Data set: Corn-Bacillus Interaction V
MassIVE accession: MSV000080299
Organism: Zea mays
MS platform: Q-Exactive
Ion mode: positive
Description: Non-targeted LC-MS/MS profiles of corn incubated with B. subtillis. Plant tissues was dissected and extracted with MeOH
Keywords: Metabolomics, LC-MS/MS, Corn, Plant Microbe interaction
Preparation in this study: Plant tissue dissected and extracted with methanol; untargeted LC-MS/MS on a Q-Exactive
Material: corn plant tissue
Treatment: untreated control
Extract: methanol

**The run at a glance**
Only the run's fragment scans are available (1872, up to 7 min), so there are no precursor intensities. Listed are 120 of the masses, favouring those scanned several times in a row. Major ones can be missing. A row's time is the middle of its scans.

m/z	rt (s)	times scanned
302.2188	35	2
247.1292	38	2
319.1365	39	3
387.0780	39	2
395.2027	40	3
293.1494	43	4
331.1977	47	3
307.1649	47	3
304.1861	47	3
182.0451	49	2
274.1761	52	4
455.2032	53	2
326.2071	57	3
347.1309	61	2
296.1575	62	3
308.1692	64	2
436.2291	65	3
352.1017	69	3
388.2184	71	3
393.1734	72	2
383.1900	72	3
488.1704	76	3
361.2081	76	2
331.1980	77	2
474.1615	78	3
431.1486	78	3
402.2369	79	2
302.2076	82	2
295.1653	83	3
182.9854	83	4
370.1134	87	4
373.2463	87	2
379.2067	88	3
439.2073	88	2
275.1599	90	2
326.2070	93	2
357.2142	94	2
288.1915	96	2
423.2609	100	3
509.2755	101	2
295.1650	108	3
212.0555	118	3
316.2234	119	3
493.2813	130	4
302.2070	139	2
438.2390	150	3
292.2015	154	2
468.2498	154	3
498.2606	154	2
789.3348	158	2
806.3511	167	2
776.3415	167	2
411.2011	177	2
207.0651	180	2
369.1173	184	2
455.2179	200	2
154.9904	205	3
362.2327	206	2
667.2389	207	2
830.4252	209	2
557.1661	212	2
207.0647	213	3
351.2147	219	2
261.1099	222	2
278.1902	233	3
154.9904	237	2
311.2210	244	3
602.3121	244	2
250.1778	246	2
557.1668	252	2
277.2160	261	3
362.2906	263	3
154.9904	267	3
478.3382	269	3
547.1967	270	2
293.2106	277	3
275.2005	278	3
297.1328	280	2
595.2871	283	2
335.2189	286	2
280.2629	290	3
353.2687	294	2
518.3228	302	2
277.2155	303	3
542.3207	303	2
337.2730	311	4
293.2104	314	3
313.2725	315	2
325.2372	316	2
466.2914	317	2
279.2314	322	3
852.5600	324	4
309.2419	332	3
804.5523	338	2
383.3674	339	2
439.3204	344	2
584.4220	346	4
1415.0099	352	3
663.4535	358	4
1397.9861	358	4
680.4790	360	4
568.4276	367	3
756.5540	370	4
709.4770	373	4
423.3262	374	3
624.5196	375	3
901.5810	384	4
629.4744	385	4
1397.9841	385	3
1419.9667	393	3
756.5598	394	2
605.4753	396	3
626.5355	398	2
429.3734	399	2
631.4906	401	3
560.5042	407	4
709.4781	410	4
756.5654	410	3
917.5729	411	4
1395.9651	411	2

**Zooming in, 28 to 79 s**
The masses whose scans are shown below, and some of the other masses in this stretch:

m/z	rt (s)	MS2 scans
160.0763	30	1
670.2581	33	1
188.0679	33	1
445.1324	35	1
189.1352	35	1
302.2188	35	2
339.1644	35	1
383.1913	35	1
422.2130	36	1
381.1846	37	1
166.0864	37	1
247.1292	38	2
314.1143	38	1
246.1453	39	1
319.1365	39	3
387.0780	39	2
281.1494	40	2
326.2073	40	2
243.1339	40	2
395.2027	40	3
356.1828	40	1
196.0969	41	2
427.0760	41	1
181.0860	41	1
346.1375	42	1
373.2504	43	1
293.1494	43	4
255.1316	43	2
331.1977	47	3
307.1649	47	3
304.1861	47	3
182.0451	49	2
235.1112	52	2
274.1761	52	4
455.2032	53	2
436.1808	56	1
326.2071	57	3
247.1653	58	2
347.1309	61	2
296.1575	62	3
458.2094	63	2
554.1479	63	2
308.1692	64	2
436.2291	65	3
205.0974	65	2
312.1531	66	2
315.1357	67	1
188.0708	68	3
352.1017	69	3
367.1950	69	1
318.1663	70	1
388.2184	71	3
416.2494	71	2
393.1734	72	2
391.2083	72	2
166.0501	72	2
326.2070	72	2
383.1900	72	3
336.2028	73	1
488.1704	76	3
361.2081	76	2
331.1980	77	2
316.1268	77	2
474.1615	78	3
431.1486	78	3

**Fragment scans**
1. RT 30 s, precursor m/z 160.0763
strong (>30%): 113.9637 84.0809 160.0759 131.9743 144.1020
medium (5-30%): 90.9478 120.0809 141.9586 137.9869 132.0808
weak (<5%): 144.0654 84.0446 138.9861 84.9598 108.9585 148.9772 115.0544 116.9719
Best ion formula, uncertain: C10H10NO+. May be an in-source fragment. Much of the strong signal is not assigned to this ion.

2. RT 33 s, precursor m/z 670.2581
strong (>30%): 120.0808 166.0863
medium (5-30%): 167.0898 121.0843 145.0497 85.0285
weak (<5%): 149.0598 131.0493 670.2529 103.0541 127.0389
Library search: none. No confident formula. By mass alone: 120.0808 C8H10N+, 85.0285 C4H5O2+. Often a marker: 120.0808 (phenylalanine immonium); isomers are possible.

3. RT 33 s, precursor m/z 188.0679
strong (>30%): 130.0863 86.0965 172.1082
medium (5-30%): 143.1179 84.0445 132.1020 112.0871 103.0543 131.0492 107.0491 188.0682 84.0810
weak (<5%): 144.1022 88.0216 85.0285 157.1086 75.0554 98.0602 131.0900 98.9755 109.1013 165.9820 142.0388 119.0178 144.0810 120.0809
Ion formula C9H11NNaO2+; adduct and structure open. This ion alone may not settle the call. Much of the strong signal is not assigned to this ion.

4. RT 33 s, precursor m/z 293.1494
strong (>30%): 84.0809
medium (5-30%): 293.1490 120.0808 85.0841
Best ion formula, uncertain: C15H21N2O4+. Confidence 0.52.
Assigned peaks:
- m/z 293.1490 C15H21N2O4+ (precursor)
- m/z 120.0808 C8H10N+
- m/z 84.0809 C5H10N+

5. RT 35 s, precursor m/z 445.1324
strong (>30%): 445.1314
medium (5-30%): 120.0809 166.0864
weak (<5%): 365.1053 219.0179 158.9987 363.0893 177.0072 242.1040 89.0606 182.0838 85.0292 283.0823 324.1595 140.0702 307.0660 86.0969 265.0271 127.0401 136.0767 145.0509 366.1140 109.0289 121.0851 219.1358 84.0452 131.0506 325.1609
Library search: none. Ranked ion formulas (unconfirmed): C24H21N4O3S+ 0.08. By mass alone: 120.0809 C8H10N+, 89.0606 C4H9O2+, 86.0969 C5H12N+, 85.0292 C4H5O2+. Often a marker: 120.0809 (phenylalanine immonium); isomers are possible.

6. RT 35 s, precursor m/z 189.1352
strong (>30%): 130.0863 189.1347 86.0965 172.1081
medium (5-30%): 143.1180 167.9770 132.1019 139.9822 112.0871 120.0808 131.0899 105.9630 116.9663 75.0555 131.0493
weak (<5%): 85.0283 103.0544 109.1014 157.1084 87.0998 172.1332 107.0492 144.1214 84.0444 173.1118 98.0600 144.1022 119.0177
Ion C7H17N4O2+, likely [M+H]+ of C7H16N4O2; structure open. Confidence 0.87.
Assigned peaks:
- m/z 189.1347 C7H17N4O2+ (precursor)
- m/z 172.1081 C7H14N3O2+ loss of NH3
- m/z 132.1019 C6H14NO2+ loss of CH3N3
- m/z 130.0863 C6H12NO2+ loss of CH5N3
- m/z 112.0871 C5H10N3+ loss of C2H7NO2
- m/z 86.0965 C5H12N+
- m/z 85.0283 C4H5O2+
- m/z 75.0555 C2H7N2O+

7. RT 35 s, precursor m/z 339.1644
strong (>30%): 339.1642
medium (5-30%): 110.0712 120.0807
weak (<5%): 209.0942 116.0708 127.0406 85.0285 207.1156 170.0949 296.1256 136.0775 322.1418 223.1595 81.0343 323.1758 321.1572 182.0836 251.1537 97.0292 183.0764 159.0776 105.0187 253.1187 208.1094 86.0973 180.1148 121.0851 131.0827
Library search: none. Ranked ion formulas (unconfirmed): C15H23N4O5+ 0.14. By mass alone: 120.0807 C8H10N+, 116.0708 C5H10NO2+, 105.0187 C3H5O4+, 97.0292 C5H5O2+, 86.0973 C5H12N+, 85.0285 C4H5O2+, 81.0343 C5H5O+. Often a marker: 120.0807 (phenylalanine immonium); isomers are possible.

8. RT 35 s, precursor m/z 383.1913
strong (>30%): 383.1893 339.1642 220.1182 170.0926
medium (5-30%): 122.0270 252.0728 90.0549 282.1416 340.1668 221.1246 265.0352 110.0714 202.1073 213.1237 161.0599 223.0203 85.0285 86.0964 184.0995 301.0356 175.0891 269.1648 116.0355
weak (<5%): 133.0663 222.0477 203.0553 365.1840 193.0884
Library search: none. No confident formula. By mass alone: 90.0549 C3H8NO2+, 86.0964 C5H12N+, 85.0285 C4H5O2+.

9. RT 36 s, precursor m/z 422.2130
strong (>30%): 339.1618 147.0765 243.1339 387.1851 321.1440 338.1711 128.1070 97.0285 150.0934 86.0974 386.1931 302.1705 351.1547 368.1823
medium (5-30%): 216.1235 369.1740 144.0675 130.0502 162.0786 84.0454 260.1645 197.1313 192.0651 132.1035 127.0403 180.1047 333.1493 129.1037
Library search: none. No confident formula. Precursor loses 2 H2O to 386.1931, 3 H2O to 368.1823. By mass alone: 130.0502 C5H8NO3+, 86.0974 C5H12N+, 84.0454 C4H6NO+. Often a marker: 86.0974 (leucine or isoleucine immonium), 84.0454 (glutamate or glutamine fragment); isomers are possible.

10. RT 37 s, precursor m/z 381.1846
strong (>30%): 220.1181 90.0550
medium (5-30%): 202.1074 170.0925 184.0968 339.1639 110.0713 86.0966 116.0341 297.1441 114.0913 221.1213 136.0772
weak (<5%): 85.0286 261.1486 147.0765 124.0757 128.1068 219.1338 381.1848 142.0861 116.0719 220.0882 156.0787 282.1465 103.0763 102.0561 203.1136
Best ion formula, uncertain: C15H29N2O9+. This scan alone may not settle the call. Confidence 0.58.
Assigned peaks:
- m/z 381.1848 C15H29N2O9+ (precursor)
- m/z 339.1639 C14H27O9+ loss of CH2N2
- m/z 297.1441 C14H21N2O5+
- m/z 220.1181 C9H18NO5+
- m/z 202.1074 C9H16NO4+
- m/z 184.0968 C9H14NO3+
- m/z 116.0341 C4H6NO3+
- m/z 114.0913 C6H12NO+
- m/z 90.0550 C3H8NO2+
- m/z 86.0966 C5H12N+
- m/z 85.0286 C4H5O2+

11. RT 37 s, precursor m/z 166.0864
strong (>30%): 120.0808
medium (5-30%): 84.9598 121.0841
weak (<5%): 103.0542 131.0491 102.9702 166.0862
Neutral formula C9H11NO2 ([M+H]+); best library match Phenylalanine, SMILES NC(Cc1ccccc1)C(=O)O.
Assigned peaks:
- m/z 166.0862 C9H12NO2+ (precursor)
- m/z 131.0491 C9H7O+ loss of H2O + NH3
- m/z 120.0808 C8H10N+ loss of CH2O2
- m/z 103.0542 C8H7+ loss of CH5NO2

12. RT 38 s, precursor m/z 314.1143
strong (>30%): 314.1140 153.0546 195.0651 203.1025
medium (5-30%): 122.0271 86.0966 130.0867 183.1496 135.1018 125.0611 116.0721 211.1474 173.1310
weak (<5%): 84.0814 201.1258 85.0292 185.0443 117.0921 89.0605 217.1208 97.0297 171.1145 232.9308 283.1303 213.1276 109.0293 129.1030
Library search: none. No confident formula. By mass alone: 135.1018 C6H15O3+, 130.0867 C6H12NO2+, 86.0966 C5H12N+.

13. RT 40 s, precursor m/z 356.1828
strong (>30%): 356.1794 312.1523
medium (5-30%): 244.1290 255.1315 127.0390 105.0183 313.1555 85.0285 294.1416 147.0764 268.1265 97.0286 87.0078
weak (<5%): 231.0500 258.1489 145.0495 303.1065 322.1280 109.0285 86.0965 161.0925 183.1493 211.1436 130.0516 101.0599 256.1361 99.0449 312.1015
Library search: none. No confident formula. By mass alone: 105.0183 C3H5O4+, 87.0078 C3H3O3+, 86.0965 C5H12N+, 85.0285 C4H5O2+.

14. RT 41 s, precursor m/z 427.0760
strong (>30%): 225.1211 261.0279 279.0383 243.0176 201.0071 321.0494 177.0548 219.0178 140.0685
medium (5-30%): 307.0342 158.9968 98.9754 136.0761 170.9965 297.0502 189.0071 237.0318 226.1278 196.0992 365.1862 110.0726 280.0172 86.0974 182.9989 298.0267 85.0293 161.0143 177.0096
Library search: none. No confident formula. By mass alone: 136.0761 C8H10NO+, 86.0974 C5H12N+, 85.0293 C4H5O2+. Often a marker: 136.0761 (tyrosine immonium); isomers are possible.

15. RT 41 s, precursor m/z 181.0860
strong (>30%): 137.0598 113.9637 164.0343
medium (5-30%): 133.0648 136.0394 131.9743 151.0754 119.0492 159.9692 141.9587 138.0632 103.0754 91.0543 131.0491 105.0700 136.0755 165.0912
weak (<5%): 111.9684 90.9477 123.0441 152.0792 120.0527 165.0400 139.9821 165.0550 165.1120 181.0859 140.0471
Ion formula C10H13O3+; adduct and structure open. Much of the strong signal is not assigned to this ion.

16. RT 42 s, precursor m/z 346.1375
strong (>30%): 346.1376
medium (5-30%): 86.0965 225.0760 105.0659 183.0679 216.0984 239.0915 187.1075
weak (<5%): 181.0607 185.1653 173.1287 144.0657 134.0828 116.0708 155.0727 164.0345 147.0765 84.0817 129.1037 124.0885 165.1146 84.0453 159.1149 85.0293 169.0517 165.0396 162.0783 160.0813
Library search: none. No confident formula. By mass alone: 144.0657 C6H10NO3+, 116.0708 C5H10NO2+, 86.0965 C5H12N+, 85.0293 C4H5O2+, 84.0817 C5H10N+, 84.0453 C4H6NO+. Often a marker: 86.0965 (leucine or isoleucine immonium), 84.0817 (lysine or pipecolate immonium), 84.0453 (glutamate or glutamine fragment); isomers are possible.

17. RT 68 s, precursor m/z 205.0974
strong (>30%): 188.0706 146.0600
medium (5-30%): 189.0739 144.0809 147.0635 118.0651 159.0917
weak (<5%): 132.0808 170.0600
Putatively Tryptophan (C11H12N2O2, [M+H]+): NC(Cc1c[nH]c2ccccc12)C(=O)O Ambiguous: O=C(O)CNCc1c[nH]c2ccccc12 fits too.
Assigned peaks:
- m/z 188.0706 C11H10NO2+ loss of NH3
- m/z 170.0600 C11H8NO+ loss of H2O + NH3
- m/z 159.0917 C10H11N2+ loss of CH2O2
- m/z 146.0600 C9H8NO+ loss of C2H5NO
- m/z 144.0809 C10H10N+ loss of CH3NO2
- m/z 132.0808 C9H10N+ loss of C2H3NO2
- m/z 118.0651 C8H8N+ loss of C3H5NO2

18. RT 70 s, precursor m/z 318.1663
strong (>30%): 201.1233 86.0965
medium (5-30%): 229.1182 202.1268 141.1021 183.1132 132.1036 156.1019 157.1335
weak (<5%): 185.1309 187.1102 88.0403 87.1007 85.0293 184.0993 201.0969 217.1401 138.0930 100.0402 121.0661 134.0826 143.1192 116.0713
Ion C13H24N3O6+, likely [M+H]+ of C13H23N3O6; structure open. Confidence 0.97.
Assigned peaks:
- m/z 229.1182 C10H17N2O4+ loss of C3H7NO2
- m/z 201.1233 C9H17N2O3+
- m/z 183.1132 C9H15N2O2+
- m/z 157.1335 C8H17N2O+
- m/z 156.1019 C8H14NO2+
- m/z 141.1021 C7H13N2O+
- m/z 88.0403 C3H6NO2+
- m/z 86.0965 C5H12N+
Possible structures for C13H23N3O6 [M+H]+ (probability):
- Asp-Ile-Ala, CCC(C)C(NC(=O)C(N)CC(=O)O)C(=O)NC(C)C(=O)O, p=0.12
- Asp-Leu-Ala, CC(C)CC(NC(=O)C(N)CC(=O)O)C(=O)NC(C)C(=O)O, p=0.11
- none of these, p=0.77

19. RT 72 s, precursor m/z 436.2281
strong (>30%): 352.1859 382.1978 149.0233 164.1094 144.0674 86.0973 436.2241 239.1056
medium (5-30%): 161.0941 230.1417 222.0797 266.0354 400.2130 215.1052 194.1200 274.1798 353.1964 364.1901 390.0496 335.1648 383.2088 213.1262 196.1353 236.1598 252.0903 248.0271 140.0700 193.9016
Best ion formula, uncertain: C18H34N3O9+. This scan alone may not settle the call. Confidence 0.73.
Assigned peaks:
- m/z 436.2241 C18H34N3O9+ (precursor)
- m/z 382.1978 C18H28N3O6+ loss of 3 H2O
- m/z 353.1964 C17H27N3O5+•
- m/z 352.1859 C17H26N3O5+
- m/z 274.1798 C17H24NO2+
- m/z 236.1598 C9H22N3O4+
- m/z 230.1417 C14H18N2O+•
- m/z 222.0797 C14H10N2O+•
- m/z 215.1052 C12H13N3O+•
- m/z 161.0941 C9H11N3+•
- m/z 149.0233 C8H5O3+
- m/z 144.0674 C9H8N2+•
- m/z 140.0700 C7H10NO2+
- m/z 86.0973 C5H12N+

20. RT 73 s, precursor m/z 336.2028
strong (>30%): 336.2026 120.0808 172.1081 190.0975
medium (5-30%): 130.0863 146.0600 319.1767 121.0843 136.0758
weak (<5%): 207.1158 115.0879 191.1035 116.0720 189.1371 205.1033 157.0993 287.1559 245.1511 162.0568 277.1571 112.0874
Ion C16H26N5O3+, likely [M+H]+ of C16H25N5O3; structure open. Confidence 0.99.
Assigned peaks:
- m/z 336.2026 C16H26N5O3+ (precursor)
- m/z 319.1767 C16H23N4O3+ loss of NH3
- m/z 190.0975 C10H12N3O+
- m/z 172.1081 C7H14N3O2+
- m/z 146.0600 C9H8NO+
- m/z 136.0758 C8H10NO+
- m/z 130.0863 C6H12NO2+
- m/z 120.0808 C8H10N+
Possible structures for C16H25N5O3 [M+H]+ (probability):
- COC(=O)C(CCCNC(=N)N)NC(=O)C(N)Cc1ccccc1 (in silico), p=0.09
- N=C(N)NCCCCC(NC(=O)C(N)Cc1ccccc1)C(=O)O (in silico), p=0.04
- none of these, p=0.87

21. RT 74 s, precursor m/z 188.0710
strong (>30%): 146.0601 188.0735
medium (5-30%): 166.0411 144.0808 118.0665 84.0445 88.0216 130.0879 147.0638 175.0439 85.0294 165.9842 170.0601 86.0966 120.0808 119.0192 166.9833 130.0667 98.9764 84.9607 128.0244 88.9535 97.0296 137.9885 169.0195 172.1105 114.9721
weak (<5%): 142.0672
Comes out with scan 17, and the two masses fit one molecule, C11H12N2O2, as [M+H]+ there and [M+H-NH3]+ here. So this ion is probably C11H10NO2+.
Assigned peaks:
- m/z 170.0601 C11H8NO+ loss of H2O
- m/z 146.0601 C9H8NO+ loss of C2H2O
- m/z 144.0808 C10H10N+ loss of CO2
- m/z 85.0294 C4H5O2+
- m/z 84.0445 C4H6NO+

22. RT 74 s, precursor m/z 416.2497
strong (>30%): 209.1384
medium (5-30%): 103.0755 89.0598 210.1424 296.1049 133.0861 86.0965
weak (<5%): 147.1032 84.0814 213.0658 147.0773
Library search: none. No confident formula. By mass alone: 89.0598 C4H9O2+, 86.0965 C5H12N+.

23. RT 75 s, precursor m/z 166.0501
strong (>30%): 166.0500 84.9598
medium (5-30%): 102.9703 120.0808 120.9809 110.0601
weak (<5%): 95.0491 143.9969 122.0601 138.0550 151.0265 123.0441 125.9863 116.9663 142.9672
Probably not a sample metabolite as such: calcium adduct ion, CaC2H12N3O3+. Confidence 0.59.

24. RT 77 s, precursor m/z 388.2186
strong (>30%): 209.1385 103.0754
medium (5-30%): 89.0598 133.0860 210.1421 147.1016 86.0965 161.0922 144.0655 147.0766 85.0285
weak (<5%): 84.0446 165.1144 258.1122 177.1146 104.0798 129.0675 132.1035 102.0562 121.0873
Ion C15H34NO10+, likely [M+NH4]+ of C15H30O10; structure open. Confidence 0.98. Class: Organooxygen compounds.
Assigned peaks:
- m/z 209.1385 C9H21O5+
- m/z 147.1016 C7H15O3+
- m/z 133.0860 C6H13O3+
- m/z 103.0754 C5H11O2+
- m/z 89.0598 C4H9O2+
- m/z 85.0285 C4H5O2+
Possible structures for C15H30O10 [M+NH4]+ (probability):
- COCCOCCOCCOCCOC1OC(CO)C(O)C(O)C1O (in silico), p=0.22
- none of these, p=0.78

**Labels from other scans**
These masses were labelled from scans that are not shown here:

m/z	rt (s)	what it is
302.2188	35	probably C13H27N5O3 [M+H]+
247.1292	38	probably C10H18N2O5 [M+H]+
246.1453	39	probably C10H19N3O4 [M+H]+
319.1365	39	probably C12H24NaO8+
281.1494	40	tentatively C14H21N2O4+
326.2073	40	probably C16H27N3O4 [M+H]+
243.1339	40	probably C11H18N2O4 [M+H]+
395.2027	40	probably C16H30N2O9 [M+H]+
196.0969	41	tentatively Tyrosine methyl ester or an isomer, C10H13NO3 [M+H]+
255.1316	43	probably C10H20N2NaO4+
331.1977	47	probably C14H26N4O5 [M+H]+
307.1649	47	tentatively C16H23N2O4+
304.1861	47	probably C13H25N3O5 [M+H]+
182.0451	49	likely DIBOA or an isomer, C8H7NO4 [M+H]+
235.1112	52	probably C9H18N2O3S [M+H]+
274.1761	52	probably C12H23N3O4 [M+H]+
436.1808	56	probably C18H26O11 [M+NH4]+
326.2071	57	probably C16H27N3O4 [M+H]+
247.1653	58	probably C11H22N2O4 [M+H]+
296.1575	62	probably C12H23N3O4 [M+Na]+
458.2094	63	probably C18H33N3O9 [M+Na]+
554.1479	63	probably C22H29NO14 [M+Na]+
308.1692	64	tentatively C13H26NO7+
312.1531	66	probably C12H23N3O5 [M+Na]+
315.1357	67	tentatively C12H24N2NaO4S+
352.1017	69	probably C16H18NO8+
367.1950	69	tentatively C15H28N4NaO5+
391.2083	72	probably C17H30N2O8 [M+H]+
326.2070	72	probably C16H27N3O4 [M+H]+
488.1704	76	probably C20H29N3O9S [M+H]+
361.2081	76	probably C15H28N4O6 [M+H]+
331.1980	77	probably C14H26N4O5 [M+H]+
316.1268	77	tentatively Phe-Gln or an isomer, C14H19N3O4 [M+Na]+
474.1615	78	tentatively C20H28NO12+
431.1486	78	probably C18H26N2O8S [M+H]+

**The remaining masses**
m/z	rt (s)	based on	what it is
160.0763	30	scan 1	tentatively C10H10NO+ (the spectrum may be mixed)
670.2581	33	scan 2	unlabelled
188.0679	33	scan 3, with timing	probably [M+Na]+ of the molecule that gives 166.0864 (putatively Phenylalanine)
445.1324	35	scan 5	unlabelled
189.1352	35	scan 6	probably C7H16N4O2 [M+H]+
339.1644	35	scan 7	unlabelled
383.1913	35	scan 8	unlabelled
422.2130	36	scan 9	unlabelled
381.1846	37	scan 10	tentatively C15H29N2O9+
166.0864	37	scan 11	putatively Phenylalanine, C9H11NO2 [M+H]+
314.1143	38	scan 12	unlabelled
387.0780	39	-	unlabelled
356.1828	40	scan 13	unlabelled
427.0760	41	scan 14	unlabelled
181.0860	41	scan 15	probably C10H13O3+ (the spectrum may be mixed)
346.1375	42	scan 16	unlabelled
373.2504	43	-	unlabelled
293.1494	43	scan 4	tentatively C15H21N2O4+
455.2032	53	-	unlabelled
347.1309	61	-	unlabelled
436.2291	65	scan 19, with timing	probably [M+H]+ of the molecule that gives 458.2094 (C18H33N3O9)
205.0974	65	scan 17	putatively Tryptophan or an isomer, C11H12N2O2 [M+H]+
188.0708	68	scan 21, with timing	probably [M+H-NH3]+ of the molecule that gives 205.0974 (putatively Tryptophan or an isomer)
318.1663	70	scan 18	probably C13H23N3O6 [M+H]+
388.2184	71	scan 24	probably C15H30O10 [M+NH4]+
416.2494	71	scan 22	unlabelled
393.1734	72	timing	probably [M+Na]+ of the molecule that gives 388.2184 (C15H30O10)
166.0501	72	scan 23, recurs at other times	probably a calcium adduct ion (perhaps background, or a peak's tail)
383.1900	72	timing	probably [M+Na]+ of the molecule that gives 361.2081 (C15H28N4O6)
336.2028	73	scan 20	probably C16H25N5O3 [M+H]+

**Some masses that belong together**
- At 37 s, 2 masses probably come from one molecule, putatively Phenylalanine (C9H11NO2): 166.0864 [M+H]+ and 188.0679 [M+Na]+.
- At 63 s, 2 masses probably come from one molecule, C18H33N3O9: 458.2094 [M+Na]+ and 436.2291 [M+H]+.
- At 65 s, 2 masses probably come from one molecule, putatively Tryptophan or an isomer (C11H12N2O2): 205.0974 [M+H]+ and 188.0708 [M+H-NH3]+.
- At 71 s, 2 masses probably come from one molecule, C15H30O10: 388.2184 [M+NH4]+ and 393.1734 [M+Na]+.
- At 76 s, 2 masses probably come from one molecule, C15H28N4O6: 361.2081 [M+H]+ and 383.1900 [M+Na]+.